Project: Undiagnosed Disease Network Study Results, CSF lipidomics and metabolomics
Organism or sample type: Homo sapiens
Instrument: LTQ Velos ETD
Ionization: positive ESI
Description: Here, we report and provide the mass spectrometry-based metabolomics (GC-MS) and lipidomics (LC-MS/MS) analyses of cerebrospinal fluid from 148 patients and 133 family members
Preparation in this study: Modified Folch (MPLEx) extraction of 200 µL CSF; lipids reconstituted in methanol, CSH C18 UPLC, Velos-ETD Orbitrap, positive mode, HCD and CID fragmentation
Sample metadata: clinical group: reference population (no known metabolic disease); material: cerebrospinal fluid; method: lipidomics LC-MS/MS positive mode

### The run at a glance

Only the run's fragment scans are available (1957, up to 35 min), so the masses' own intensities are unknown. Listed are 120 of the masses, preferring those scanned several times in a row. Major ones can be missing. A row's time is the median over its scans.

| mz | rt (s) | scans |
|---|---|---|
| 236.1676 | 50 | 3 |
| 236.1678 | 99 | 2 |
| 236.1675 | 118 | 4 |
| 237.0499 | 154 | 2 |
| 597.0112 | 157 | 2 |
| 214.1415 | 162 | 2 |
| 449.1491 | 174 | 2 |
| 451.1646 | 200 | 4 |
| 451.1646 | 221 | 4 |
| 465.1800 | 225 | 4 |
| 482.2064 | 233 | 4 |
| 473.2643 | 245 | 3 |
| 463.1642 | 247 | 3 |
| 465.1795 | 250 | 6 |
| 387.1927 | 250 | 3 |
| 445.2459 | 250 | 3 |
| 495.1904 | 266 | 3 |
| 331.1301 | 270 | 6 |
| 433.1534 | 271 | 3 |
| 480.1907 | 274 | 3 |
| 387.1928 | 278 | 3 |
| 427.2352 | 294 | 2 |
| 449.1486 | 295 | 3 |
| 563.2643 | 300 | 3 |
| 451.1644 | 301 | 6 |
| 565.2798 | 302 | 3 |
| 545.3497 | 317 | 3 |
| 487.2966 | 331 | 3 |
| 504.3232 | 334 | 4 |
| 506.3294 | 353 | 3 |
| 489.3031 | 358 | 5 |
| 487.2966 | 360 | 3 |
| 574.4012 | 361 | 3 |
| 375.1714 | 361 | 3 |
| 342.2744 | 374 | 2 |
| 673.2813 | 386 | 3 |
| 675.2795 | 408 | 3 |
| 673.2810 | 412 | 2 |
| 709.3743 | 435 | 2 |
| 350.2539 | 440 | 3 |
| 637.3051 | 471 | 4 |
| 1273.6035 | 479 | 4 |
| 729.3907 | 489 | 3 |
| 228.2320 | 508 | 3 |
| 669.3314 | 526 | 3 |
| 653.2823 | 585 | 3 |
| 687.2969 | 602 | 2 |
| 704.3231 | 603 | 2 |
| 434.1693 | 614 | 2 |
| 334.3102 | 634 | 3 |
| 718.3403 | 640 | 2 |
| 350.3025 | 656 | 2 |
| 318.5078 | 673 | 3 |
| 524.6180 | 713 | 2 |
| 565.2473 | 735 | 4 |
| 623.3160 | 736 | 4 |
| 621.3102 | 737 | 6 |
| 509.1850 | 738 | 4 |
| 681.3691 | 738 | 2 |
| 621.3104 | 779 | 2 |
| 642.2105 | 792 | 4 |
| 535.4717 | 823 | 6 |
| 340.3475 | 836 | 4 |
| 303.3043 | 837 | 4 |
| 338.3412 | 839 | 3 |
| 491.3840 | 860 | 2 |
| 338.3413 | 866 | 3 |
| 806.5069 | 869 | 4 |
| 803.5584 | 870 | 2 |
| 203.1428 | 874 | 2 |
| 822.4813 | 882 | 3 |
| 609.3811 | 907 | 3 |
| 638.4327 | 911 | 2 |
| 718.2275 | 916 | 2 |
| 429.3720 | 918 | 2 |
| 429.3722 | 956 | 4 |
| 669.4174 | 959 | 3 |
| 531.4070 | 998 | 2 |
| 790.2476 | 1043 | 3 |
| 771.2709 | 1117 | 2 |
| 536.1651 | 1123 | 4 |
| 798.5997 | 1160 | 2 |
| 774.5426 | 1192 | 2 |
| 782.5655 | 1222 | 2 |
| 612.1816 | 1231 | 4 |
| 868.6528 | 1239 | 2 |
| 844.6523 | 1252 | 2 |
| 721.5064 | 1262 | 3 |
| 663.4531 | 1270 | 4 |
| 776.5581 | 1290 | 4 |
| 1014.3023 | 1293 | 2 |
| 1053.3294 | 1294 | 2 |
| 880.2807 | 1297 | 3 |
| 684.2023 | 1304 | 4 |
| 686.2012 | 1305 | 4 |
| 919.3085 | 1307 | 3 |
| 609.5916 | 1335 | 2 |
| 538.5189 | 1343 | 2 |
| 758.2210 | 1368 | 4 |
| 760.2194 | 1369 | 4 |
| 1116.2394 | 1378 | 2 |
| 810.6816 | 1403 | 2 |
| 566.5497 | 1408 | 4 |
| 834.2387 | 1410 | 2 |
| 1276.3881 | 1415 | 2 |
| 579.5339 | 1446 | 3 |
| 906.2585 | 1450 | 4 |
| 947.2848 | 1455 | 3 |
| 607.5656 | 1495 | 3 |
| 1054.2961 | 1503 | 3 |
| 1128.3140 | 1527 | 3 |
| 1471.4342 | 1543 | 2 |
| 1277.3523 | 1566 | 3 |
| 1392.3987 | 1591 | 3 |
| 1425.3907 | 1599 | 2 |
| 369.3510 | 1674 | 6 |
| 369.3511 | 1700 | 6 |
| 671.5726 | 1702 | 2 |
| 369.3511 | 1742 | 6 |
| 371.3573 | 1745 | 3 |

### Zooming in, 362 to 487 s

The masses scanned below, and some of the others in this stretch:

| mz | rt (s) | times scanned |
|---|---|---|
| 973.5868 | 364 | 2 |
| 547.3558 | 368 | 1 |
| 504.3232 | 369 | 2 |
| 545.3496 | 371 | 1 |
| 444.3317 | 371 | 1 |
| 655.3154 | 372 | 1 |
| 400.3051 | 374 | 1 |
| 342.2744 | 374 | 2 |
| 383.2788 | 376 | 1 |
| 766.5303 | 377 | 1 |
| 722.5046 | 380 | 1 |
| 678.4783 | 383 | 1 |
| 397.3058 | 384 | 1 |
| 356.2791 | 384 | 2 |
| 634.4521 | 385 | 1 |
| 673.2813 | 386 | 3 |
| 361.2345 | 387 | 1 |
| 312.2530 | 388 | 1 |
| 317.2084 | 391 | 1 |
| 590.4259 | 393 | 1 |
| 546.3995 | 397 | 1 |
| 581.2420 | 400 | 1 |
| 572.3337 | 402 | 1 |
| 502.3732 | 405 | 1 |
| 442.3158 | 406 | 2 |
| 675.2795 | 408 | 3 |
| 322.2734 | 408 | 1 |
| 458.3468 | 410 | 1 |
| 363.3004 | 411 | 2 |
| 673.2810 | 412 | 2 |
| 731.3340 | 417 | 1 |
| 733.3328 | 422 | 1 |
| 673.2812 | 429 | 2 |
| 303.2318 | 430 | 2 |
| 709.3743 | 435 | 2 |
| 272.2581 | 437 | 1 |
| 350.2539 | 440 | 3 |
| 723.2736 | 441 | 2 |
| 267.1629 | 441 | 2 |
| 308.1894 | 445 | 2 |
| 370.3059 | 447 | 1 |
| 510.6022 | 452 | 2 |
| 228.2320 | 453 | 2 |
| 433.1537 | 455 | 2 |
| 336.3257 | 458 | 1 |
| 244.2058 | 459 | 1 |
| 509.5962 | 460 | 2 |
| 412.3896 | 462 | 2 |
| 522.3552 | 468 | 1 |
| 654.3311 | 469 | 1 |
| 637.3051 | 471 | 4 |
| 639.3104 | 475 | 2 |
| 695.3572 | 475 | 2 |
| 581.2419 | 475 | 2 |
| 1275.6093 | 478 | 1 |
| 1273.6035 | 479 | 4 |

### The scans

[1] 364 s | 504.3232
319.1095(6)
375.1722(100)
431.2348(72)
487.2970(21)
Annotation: Best ion formula, uncertain: C29H47NO4P+.
Peak assignments: 319.1095 C17H20O4P+; 375.1722 C21H28O4P+; 431.2348 C25H36O4P+; 487.2970 C29H44O4P+
Structure candidates for C29H43O4P [M+NH4]+, most likely first: CC(C)(C)c1cc2c(c(C(C)(C)C)c1)OP(=O)(O)Oc1c(cc(C(C)(C)C)cc1C(C)(C)C)C2, p=47%; something else, p=53%

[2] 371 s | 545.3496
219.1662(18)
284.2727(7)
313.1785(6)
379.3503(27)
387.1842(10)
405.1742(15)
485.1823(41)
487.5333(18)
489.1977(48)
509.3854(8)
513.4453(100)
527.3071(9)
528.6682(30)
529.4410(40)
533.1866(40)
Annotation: Best ion formula, uncertain: C31H50N2O4P+. This ion alone may not settle the call. Some main peaks are unassigned, so the spectrum may be mixed.

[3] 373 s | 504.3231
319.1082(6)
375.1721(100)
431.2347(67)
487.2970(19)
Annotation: Best ion formula, uncertain: C29H47NO4P+.
Peak assignments: 375.1721 C21H28O4P+; 431.2347 C25H36O4P+; 487.2970 C29H44O4P+
Structure candidates for C29H43O4P [M+NH4]+, most likely first: CC(C)(C)c1cc2c(c(C(C)(C)C)c1)OP(=O)(O)Oc1c(cc(C(C)(C)C)cc1C(C)(C)C)C2, p=47%; something else, p=53%

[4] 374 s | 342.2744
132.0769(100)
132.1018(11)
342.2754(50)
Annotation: C18H36N3O3+; most likely C18H35N3O3 as [M+H]+. No structure assigned. Class: Carboxylic acids and derivatives.
Peak assignments: 132.0769 C4H10N3O2+; 132.1018 C6H14NO2+; 342.2754 precursor
Structure candidates for C18H35N3O3 [M+H]+, most likely first: 2-[methyl-(N-tetradecanoylcarbamimidoyl)amino]acetic acid, CCCCCCCCCCCCCC(=O)N=C(N)N(C)CC(=O)O, p=22%; something else, p=78%

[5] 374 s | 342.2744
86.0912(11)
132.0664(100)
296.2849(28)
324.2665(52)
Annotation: C18H36N3O3+; most likely C18H35N3O3 as [M+H]+. No structure assigned. A better scan would help confirm this.
Peak assignments: 132.0664 C5H10NO3+
Structure candidates for C18H35N3O3 [M+H]+, most likely first: 2-[methyl-(N-tetradecanoylcarbamimidoyl)amino]acetic acid, CCCCCCCCCCCCCC(=O)N=C(N)N(C)CC(=O)O, p=20%; something else, p=80%

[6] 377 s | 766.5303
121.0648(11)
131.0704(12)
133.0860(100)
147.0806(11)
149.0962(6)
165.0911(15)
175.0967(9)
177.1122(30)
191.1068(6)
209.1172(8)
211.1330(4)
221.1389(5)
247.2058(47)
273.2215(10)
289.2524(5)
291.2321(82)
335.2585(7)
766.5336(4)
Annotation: Tentatively CCCCCCCCCc1ccc(OCCOCCOCCOCCOCCOCCOCCOCCOCCOCCOCCOCCO)cc1 or a related isomer (C39H72O13, [M+NH4]+). Class: Phenol ethers.
Peak assignments: 121.0648 C8H9O+; 131.0704 C6H11O3+; 133.0860 C6H13O3+; 147.0806 C10H11O+; 149.0962 C10H13O+; 165.0911 C10H13O2+; 175.0967 C8H15O4+; 177.1122 C8H17O4+; 191.1068 C12H15O2+; 209.1172 C12H17O3+; 211.1330 C12H19O3+; 221.1389 C10H21O5+; 247.2058 C17H27O+; 273.2215 C19H29O+; 289.2524 C20H33O+; 291.2321 C19H31O2+; 335.2585 C21H35O3+; 766.5336 precursor
Structure candidates for C39H72O13 [M+NH4]+, most likely first: CCCCCCCCCc1ccc(OCCOCCOCCOCCOCCOCCOCCOCCOCCOCCOCCOCCO)cc1, p=36%; CCC(C)CCC(CC)c1ccc(OCCOCCOCCOCCOCCOCCOCCOCCOCCOCCOCCOCCO)cc1, p=4%; CCCCCCC(C)(C)c1ccc(OCCOCCOCCOCCOCCOCCOCCOCCOCCOCCOCCOCCO)cc1, p=3%; something else, p=57%

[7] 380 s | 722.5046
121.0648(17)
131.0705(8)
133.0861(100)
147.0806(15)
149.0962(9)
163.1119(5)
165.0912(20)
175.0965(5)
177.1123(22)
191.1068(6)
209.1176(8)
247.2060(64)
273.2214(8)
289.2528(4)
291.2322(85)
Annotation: Tentatively CCCCCCCCCc1ccc(OCCOCCOCCOCCOCCOCCOCCOCCOCCOCCOCCO)cc1 or a related isomer (C37H68O12, [M+NH4]+). Class: Phenol ethers.
Peak assignments: 121.0648 C8H9O+; 131.0705 C6H11O3+; 133.0861 C6H13O3+; 147.0806 C10H11O+; 149.0962 C10H13O+; 163.1119 C11H15O+; 165.0912 C10H13O2+; 175.0965 C8H15O4+; 177.1123 C8H17O4+; 191.1068 C12H15O2+; 209.1176 C12H17O3+; 247.2060 C17H27O+; 273.2214 C19H29O+; 289.2528 C20H33O+; 291.2322 C19H31O2+
Structure candidates for C37H68O12 [M+NH4]+, most likely first: CCCCCCCCCc1ccc(OCCOCCOCCOCCOCCOCCOCCOCCOCCOCCOCCO)cc1, p=39%; CCCCCCC(C)(C)c1ccc(OCCOCCOCCOCCOCCOCCOCCOCCOCCOCCOCCO)cc1, p=5%; CCC(C)CCC(CC)c1ccc(OCCOCCOCCOCCOCCOCCOCCOCCOCCOCCOCCO)cc1, p=5%; CCCCCC(C)(CC)c1ccc(OCCOCCOCCOCCOCCOCCOCCOCCOCCOCCOCCO)cc1, p=4%; something else, p=47%

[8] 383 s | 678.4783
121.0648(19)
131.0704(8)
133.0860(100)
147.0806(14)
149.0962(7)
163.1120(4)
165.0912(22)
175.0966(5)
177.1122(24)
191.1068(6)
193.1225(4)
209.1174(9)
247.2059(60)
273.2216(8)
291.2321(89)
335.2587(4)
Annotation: Tentatively CCCCCCCCCc1ccc(OCCOCCOCCOCCOCCOCCOCCOCCOCCOCCO)cc1 or a related isomer (C35H64O11, [M+NH4]+). Class: Phenol ethers.
Peak assignments: 121.0648 C8H9O+; 131.0704 C6H11O3+; 133.0860 C6H13O3+; 147.0806 C10H11O+; 149.0962 C10H13O+; 163.1120 C11H15O+; 165.0912 C10H13O2+; 175.0966 C8H15O4+; 177.1122 C8H17O4+; 191.1068 C12H15O2+; 193.1225 C12H17O2+; 209.1174 C12H17O3+; 247.2059 C17H27O+; 273.2216 C19H29O+; 291.2321 C19H31O2+; 335.2587 C21H35O3+
Structure candidates for C35H64O11 [M+NH4]+, most likely first: CCCCCCCCCc1ccc(OCCOCCOCCOCCOCCOCCOCCOCCOCCOCCO)cc1, p=34%; CC(C)CC(C)CC(C)c1ccc(OCCOCCOCCOCCOCCOCCOCCOCCOCCOCCO)cc1, p=6%; CCC(C)CCC(CC)c1ccc(OCCOCCOCCOCCOCCOCCOCCOCCOCCOCCO)cc1, p=6%; CCCCCCC(C)(C)c1ccc(OCCOCCOCCOCCOCCOCCOCCOCCOCCOCCO)cc1, p=4%; CC(C)CCCCCCc1ccc(OCCOCCOCCOCCOCCOCCOCCOCCOCCOCCO)cc1, p=3%; something else, p=47%

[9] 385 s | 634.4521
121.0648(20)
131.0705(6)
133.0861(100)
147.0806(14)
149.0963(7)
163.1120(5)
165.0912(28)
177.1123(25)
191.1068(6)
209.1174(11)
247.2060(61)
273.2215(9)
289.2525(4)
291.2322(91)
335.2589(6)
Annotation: [M+NH4]+ of C33H60O10; best candidate, uncertain: Nonoxynol-9, CCCCCCCCCc1ccc(OCCOCCOCCOCCOCCOCCOCCOCCOCCO)cc1. Class: Phenol ethers.
Peak assignments: 121.0648 C8H9O+; 131.0705 C6H11O3+; 133.0861 C6H13O3+; 147.0806 C10H11O+; 149.0963 C10H13O+; 163.1120 C11H15O+; 165.0912 C10H13O2+; 177.1123 C8H17O4+; 191.1068 C12H15O2+; 209.1174 C12H17O3+; 247.2060 C17H27O+; 273.2215 C19H29O+; 289.2525 C20H33O+; 291.2322 C19H31O2+; 335.2589 C21H35O3+
Structure candidates for C33H60O10 [M+NH4]+, most likely first: Nonoxynol-9, CCCCCCCCCc1ccc(OCCOCCOCCOCCOCCOCCOCCOCCOCCO)cc1, p=52%; CCC(C)CCC(CC)c1ccc(OCCOCCOCCOCCOCCOCCOCCOCCOCCO)cc1, p=7%; CCC(C)CC(C)(CC)c1ccc(OCCOCCOCCOCCOCCOCCOCCOCCOCCO)cc1, p=6%; CCCCCCC(C)(C)c1ccc(OCCOCCOCCOCCOCCOCCOCCOCCOCCO)cc1, p=5%; something else, p=30%

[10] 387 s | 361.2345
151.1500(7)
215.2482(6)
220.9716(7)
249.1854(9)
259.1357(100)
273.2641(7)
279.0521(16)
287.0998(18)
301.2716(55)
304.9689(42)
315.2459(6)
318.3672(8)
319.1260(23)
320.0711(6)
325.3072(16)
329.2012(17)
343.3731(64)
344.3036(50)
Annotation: Composition C20H34NaO4+; not identified further. This ion alone may not settle the call.

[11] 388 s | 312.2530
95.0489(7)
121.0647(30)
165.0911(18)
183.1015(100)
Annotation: [M+NH4]+ of C18H30O3; best candidate, uncertain: NP-40, CC(C)(C)CC(C)(C)c1ccc(OCCOCCO)cc1.
Peak assignments: 95.0489 C6H7O+; 121.0647 C8H9O+; 165.0911 C10H13O2+; 183.1015 C10H15O3+
Structure candidates for C18H30O3 [M+NH4]+, most likely first: NP-40, CC(C)(C)CC(C)(C)c1ccc(OCCOCCO)cc1, p=50%; something else, p=50%

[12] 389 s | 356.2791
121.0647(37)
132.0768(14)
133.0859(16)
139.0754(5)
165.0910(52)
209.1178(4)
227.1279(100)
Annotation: Composition C20H38NO4+; not identified further.
Peak assignments: 121.0647 C8H9O+; 139.0754 C8H11O2+; 165.0910 C10H13O2+; 227.1279 C12H19O4+

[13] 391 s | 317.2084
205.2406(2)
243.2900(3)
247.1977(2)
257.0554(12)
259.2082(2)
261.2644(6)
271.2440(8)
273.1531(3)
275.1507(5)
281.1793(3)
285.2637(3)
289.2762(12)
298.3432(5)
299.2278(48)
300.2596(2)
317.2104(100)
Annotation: Elutes with scan 11, and together they fit one molecule, C18H30O3, as [M+NH4]+ there and [M+Na]+ here. So this ion is probably C18H30NaO3+.

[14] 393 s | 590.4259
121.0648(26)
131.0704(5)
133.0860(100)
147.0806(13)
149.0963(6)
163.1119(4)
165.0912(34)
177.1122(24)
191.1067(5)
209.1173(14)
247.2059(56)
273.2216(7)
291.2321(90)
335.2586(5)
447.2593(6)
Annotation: Tentatively CCCCCCCCCc1ccc(OCCOCCOCCOCCOCCOCCOCCOCCO)cc1 or a related isomer (C31H56O9, [M+NH4]+).
Peak assignments: 121.0648 C8H9O+; 131.0704 C6H11O3+; 147.0806 C10H11O+; 149.0963 C10H13O+; 163.1119 C11H15O+; 165.0912 C10H13O2+; 191.1067 C12H15O2+; 209.1173 C12H17O3+; 247.2059 C17H27O+; 273.2216 C19H29O+; 291.2321 C19H31O2+; 447.2593 C22H39O9+
Structure candidates for C31H56O9 [M+NH4]+, most likely first: CCCCCCCCCc1ccc(OCCOCCOCCOCCOCCOCCOCCOCCO)cc1, p=32%; CCCCCCC(C)(C)c1ccc(OCCOCCOCCOCCOCCOCCOCCOCCO)cc1, p=6%; CCC(C)CCC(CC)c1ccc(OCCOCCOCCOCCOCCOCCOCCOCCO)cc1, p=4%; CCCCC(CCCC)c1ccc(OCCOCCOCCOCCOCCOCCOCCOCCO)cc1, p=4%; CCCCCC(C)(CC)c1ccc(OCCOCCOCCOCCOCCOCCOCCOCCO)cc1, p=3%; something else, p=51%

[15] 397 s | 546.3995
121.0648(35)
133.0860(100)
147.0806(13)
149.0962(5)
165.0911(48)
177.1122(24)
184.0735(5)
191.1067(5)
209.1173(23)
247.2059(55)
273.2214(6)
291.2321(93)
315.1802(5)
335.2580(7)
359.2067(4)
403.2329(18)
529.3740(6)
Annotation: Tentatively CCCCCCCCCc1ccc(OCCOCCOCCOCCOCCOCCOCCO)cc1 or a related isomer (C29H52O8, [M+NH4]+).
Peak assignments: 121.0648 C8H9O+; 147.0806 C10H11O+; 149.0962 C10H13O+; 165.0911 C10H13O2+; 191.1067 C12H15O2+; 209.1173 C12H17O3+; 247.2059 C17H27O+; 273.2214 C19H29O+; 291.2321 C19H31O2+; 315.1802 C16H27O6+; 359.2067 C18H31O7+; 403.2329 C20H35O8+; 529.3740 C29H53O8+
Structure candidates for C29H52O8 [M+NH4]+, most likely first: CCCCCCCCCc1ccc(OCCOCCOCCOCCOCCOCCOCCO)cc1, p=21%; CCCCCCC(C)(C)c1ccc(OCCOCCOCCOCCOCCOCCOCCO)cc1, p=17%; something else, p=62%

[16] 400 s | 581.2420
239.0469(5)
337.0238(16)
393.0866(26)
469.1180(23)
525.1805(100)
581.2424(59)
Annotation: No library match. Candidate ion formulas, none certain: C29H43O8P2+, score 0.28. Mass differences fit C4H8 to 525.1805.

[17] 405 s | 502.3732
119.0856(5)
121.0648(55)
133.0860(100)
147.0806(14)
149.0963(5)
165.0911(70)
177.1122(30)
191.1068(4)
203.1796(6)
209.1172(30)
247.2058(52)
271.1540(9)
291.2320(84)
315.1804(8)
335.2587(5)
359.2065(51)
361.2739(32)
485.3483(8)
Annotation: Tentatively CCCCCCCCCc1ccc(OCCOCCOCCOCCOCCOCCO)cc1 or a related isomer (C27H48O7, [M+NH4]+). Class: Benzene and substituted derivatives.
Peak assignments: 119.0856 C9H11+; 121.0648 C8H9O+; 147.0806 C10H11O+; 149.0963 C10H13O+; 165.0911 C10H13O2+; 191.1068 C12H15O2+; 203.1796 C15H23+; 209.1172 C12H17O3+; 247.2058 C17H27O+; 271.1540 C14H23O5+; 315.1804 C16H27O6+; 359.2065 C18H31O7+; 485.3483 C27H49O7+
Structure candidates for C27H48O7 [M+NH4]+, most likely first: CCCCCCCCCc1ccc(OCCOCCOCCOCCOCCOCCO)cc1, p=37%; CCCCCCC(C)(C)c1ccc(OCCOCCOCCOCCOCCOCCO)cc1, p=29%; CCC(C)CCC(CC)c1ccc(OCCOCCOCCOCCOCCOCCO)cc1, p=4%; something else, p=30%

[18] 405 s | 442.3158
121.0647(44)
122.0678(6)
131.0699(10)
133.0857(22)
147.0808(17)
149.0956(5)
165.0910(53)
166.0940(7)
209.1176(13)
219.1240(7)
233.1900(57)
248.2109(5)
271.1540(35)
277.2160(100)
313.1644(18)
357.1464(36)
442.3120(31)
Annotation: C24H44NO6+; most likely C24H40O6 as [M+NH4]+. No structure assigned. Class: Benzene and substituted derivatives.
Peak assignments: 121.0647 C8H9O+; 131.0699 C6H11O3+; 147.0808 C10H11O+; 149.0956 C10H13O+; 165.0910 C10H13O2+; 209.1176 C12H17O3+; 233.1900 C16H25O+; 271.1540 C14H23O5+; 277.2160 C18H29O2+; 313.1644 C16H25O6+; 442.3120 precursor

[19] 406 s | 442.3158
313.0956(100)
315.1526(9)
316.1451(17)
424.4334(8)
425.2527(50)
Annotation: Composition C24H44NO6+; not identified further. A better scan would help confirm this. Some main peaks are unassigned, so the spectrum may be mixed.

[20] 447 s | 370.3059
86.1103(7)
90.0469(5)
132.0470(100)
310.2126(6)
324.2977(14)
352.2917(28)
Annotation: Composition C20H40N3O3+; not identified further. A better scan would help confirm this.

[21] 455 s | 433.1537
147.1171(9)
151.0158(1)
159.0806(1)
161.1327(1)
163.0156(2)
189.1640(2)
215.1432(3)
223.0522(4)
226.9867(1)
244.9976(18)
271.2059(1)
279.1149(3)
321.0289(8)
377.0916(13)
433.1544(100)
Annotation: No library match. Candidate ion formulas, none certain: C19H31O7P2+, score 0.42; C24H27NaO4P+, score 0.12. Mass differences fit C4H8 to 377.0916. Small ions: 161.1327 C12H17+, 147.1171 C11H15+.

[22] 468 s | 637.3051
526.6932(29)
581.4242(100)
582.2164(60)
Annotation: Best ion formula, uncertain: C33H51O8P2+. This ion alone may not settle the call. Some main peaks are unassigned, so the spectrum may be mixed.

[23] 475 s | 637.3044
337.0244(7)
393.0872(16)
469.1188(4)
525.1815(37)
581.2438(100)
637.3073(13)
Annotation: Best ion formula, uncertain: C33H51O8P2+. This ion alone may not settle the call.
Peak assignments: 337.0244 C11H15O8P2+; 393.0872 C15H23O8P2+; 469.1188 C21H27O8P2+; 525.1815 C25H35O8P2+; 581.2438 C29H43O8P2+; 637.3073 precursor

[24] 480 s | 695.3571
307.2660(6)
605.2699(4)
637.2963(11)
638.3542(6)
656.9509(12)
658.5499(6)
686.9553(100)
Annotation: Best ion formula, uncertain: C35H57N2O8P2+. This ion alone may not settle the call. Some main peaks are unassigned, so the spectrum may be mixed.

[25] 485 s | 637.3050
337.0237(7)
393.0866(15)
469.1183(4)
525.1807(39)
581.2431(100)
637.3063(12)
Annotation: Best ion formula, uncertain: C33H51O8P2+. This ion alone may not settle the call.
Peak assignments: 337.0237 C11H15O8P2+; 393.0866 C15H23O8P2+; 469.1183 C21H27O8P2+; 525.1807 C25H35O8P2+; 581.2431 C29H43O8P2+; 637.3063 precursor

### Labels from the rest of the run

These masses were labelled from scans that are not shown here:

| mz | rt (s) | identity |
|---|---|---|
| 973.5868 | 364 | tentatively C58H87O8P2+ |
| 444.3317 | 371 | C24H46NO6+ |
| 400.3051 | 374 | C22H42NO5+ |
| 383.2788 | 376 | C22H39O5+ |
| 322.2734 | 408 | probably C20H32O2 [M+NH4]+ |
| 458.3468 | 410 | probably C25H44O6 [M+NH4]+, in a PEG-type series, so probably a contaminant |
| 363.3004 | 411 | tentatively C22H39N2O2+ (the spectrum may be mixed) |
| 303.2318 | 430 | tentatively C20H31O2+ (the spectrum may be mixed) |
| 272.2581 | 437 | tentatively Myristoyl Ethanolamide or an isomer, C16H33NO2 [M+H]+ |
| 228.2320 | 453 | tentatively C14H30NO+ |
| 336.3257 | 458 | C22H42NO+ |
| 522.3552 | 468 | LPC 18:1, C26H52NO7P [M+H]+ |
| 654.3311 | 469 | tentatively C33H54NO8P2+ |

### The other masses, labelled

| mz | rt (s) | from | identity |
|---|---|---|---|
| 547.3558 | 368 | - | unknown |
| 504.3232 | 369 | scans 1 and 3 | tentatively C29H47NO4P+ |
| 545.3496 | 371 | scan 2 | tentatively C31H50N2O4P+ (the spectrum may be mixed) |
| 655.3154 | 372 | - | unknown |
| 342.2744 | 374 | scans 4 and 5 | probably C18H35N3O3 [M+H]+ |
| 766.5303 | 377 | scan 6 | tentatively CCCCCCCCCc1ccc(OCCOCCOCCOCCOCCOCCOCCOCCOCCOCCOCCOCCO)cc1 or an isomer, C39H72O13 [M+NH4]+, usually a lab contaminant |
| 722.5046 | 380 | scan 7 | tentatively CCCCCCCCCc1ccc(OCCOCCOCCOCCOCCOCCOCCOCCOCCOCCOCCO)cc1 or an isomer, C37H68O12 [M+NH4]+, usually a lab contaminant |
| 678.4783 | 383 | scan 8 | tentatively CCCCCCCCCc1ccc(OCCOCCOCCOCCOCCOCCOCCOCCOCCOCCO)cc1 or an isomer, C35H64O11 [M+NH4]+, usually a lab contaminant |
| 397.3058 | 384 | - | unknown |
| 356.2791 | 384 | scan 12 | C20H38NO4+ |
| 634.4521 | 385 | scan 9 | tentatively Nonoxynol-9, C33H60O10 [M+NH4]+, usually a lab contaminant |
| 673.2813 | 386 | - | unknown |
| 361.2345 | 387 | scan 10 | probably C20H34NaO4+ |
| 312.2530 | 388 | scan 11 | tentatively NP-40, C18H30O3 [M+NH4]+, usually a lab contaminant |
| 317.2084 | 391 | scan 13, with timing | probably [M+Na]+ of the molecule that gives 312.2530 (tentatively NP-40), usually a lab contaminant |
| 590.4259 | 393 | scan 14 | tentatively CCCCCCCCCc1ccc(OCCOCCOCCOCCOCCOCCOCCOCCO)cc1 or an isomer, C31H56O9 [M+NH4]+, usually a lab contaminant |
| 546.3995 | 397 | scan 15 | tentatively CCCCCCCCCc1ccc(OCCOCCOCCOCCOCCOCCOCCO)cc1 or an isomer, C29H52O8 [M+NH4]+, usually a lab contaminant |
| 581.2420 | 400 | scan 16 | unknown |
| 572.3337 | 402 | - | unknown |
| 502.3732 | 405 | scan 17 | tentatively CCCCCCCCCc1ccc(OCCOCCOCCOCCOCCOCCO)cc1 or an isomer, C27H48O7 [M+NH4]+, usually a lab contaminant |
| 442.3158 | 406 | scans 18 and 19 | probably C24H40O6 [M+NH4]+ |
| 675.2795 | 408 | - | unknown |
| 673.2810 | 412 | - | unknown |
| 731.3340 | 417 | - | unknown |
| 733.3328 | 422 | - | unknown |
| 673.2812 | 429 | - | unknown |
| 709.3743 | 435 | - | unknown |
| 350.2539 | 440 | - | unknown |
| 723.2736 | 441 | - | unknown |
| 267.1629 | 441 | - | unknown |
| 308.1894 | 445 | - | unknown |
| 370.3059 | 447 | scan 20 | probably C20H40N3O3+ |
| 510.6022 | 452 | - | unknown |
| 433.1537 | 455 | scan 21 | unknown |
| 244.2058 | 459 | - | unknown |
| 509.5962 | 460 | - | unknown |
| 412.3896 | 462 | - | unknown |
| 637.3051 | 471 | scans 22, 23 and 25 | tentatively C33H51O8P2+ (the spectrum may be mixed) |
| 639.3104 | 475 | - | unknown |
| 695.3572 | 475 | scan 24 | tentatively C35H57N2O8P2+ (the spectrum may be mixed) |
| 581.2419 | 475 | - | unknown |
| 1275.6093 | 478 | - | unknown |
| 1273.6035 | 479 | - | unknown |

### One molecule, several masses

- At 388 s, 2 masses probably come from one molecule, tentatively NP-40 (C18H30O3), usually a lab contaminant: 312.2530 [M+NH4]+ and 317.2084 [M+Na]+.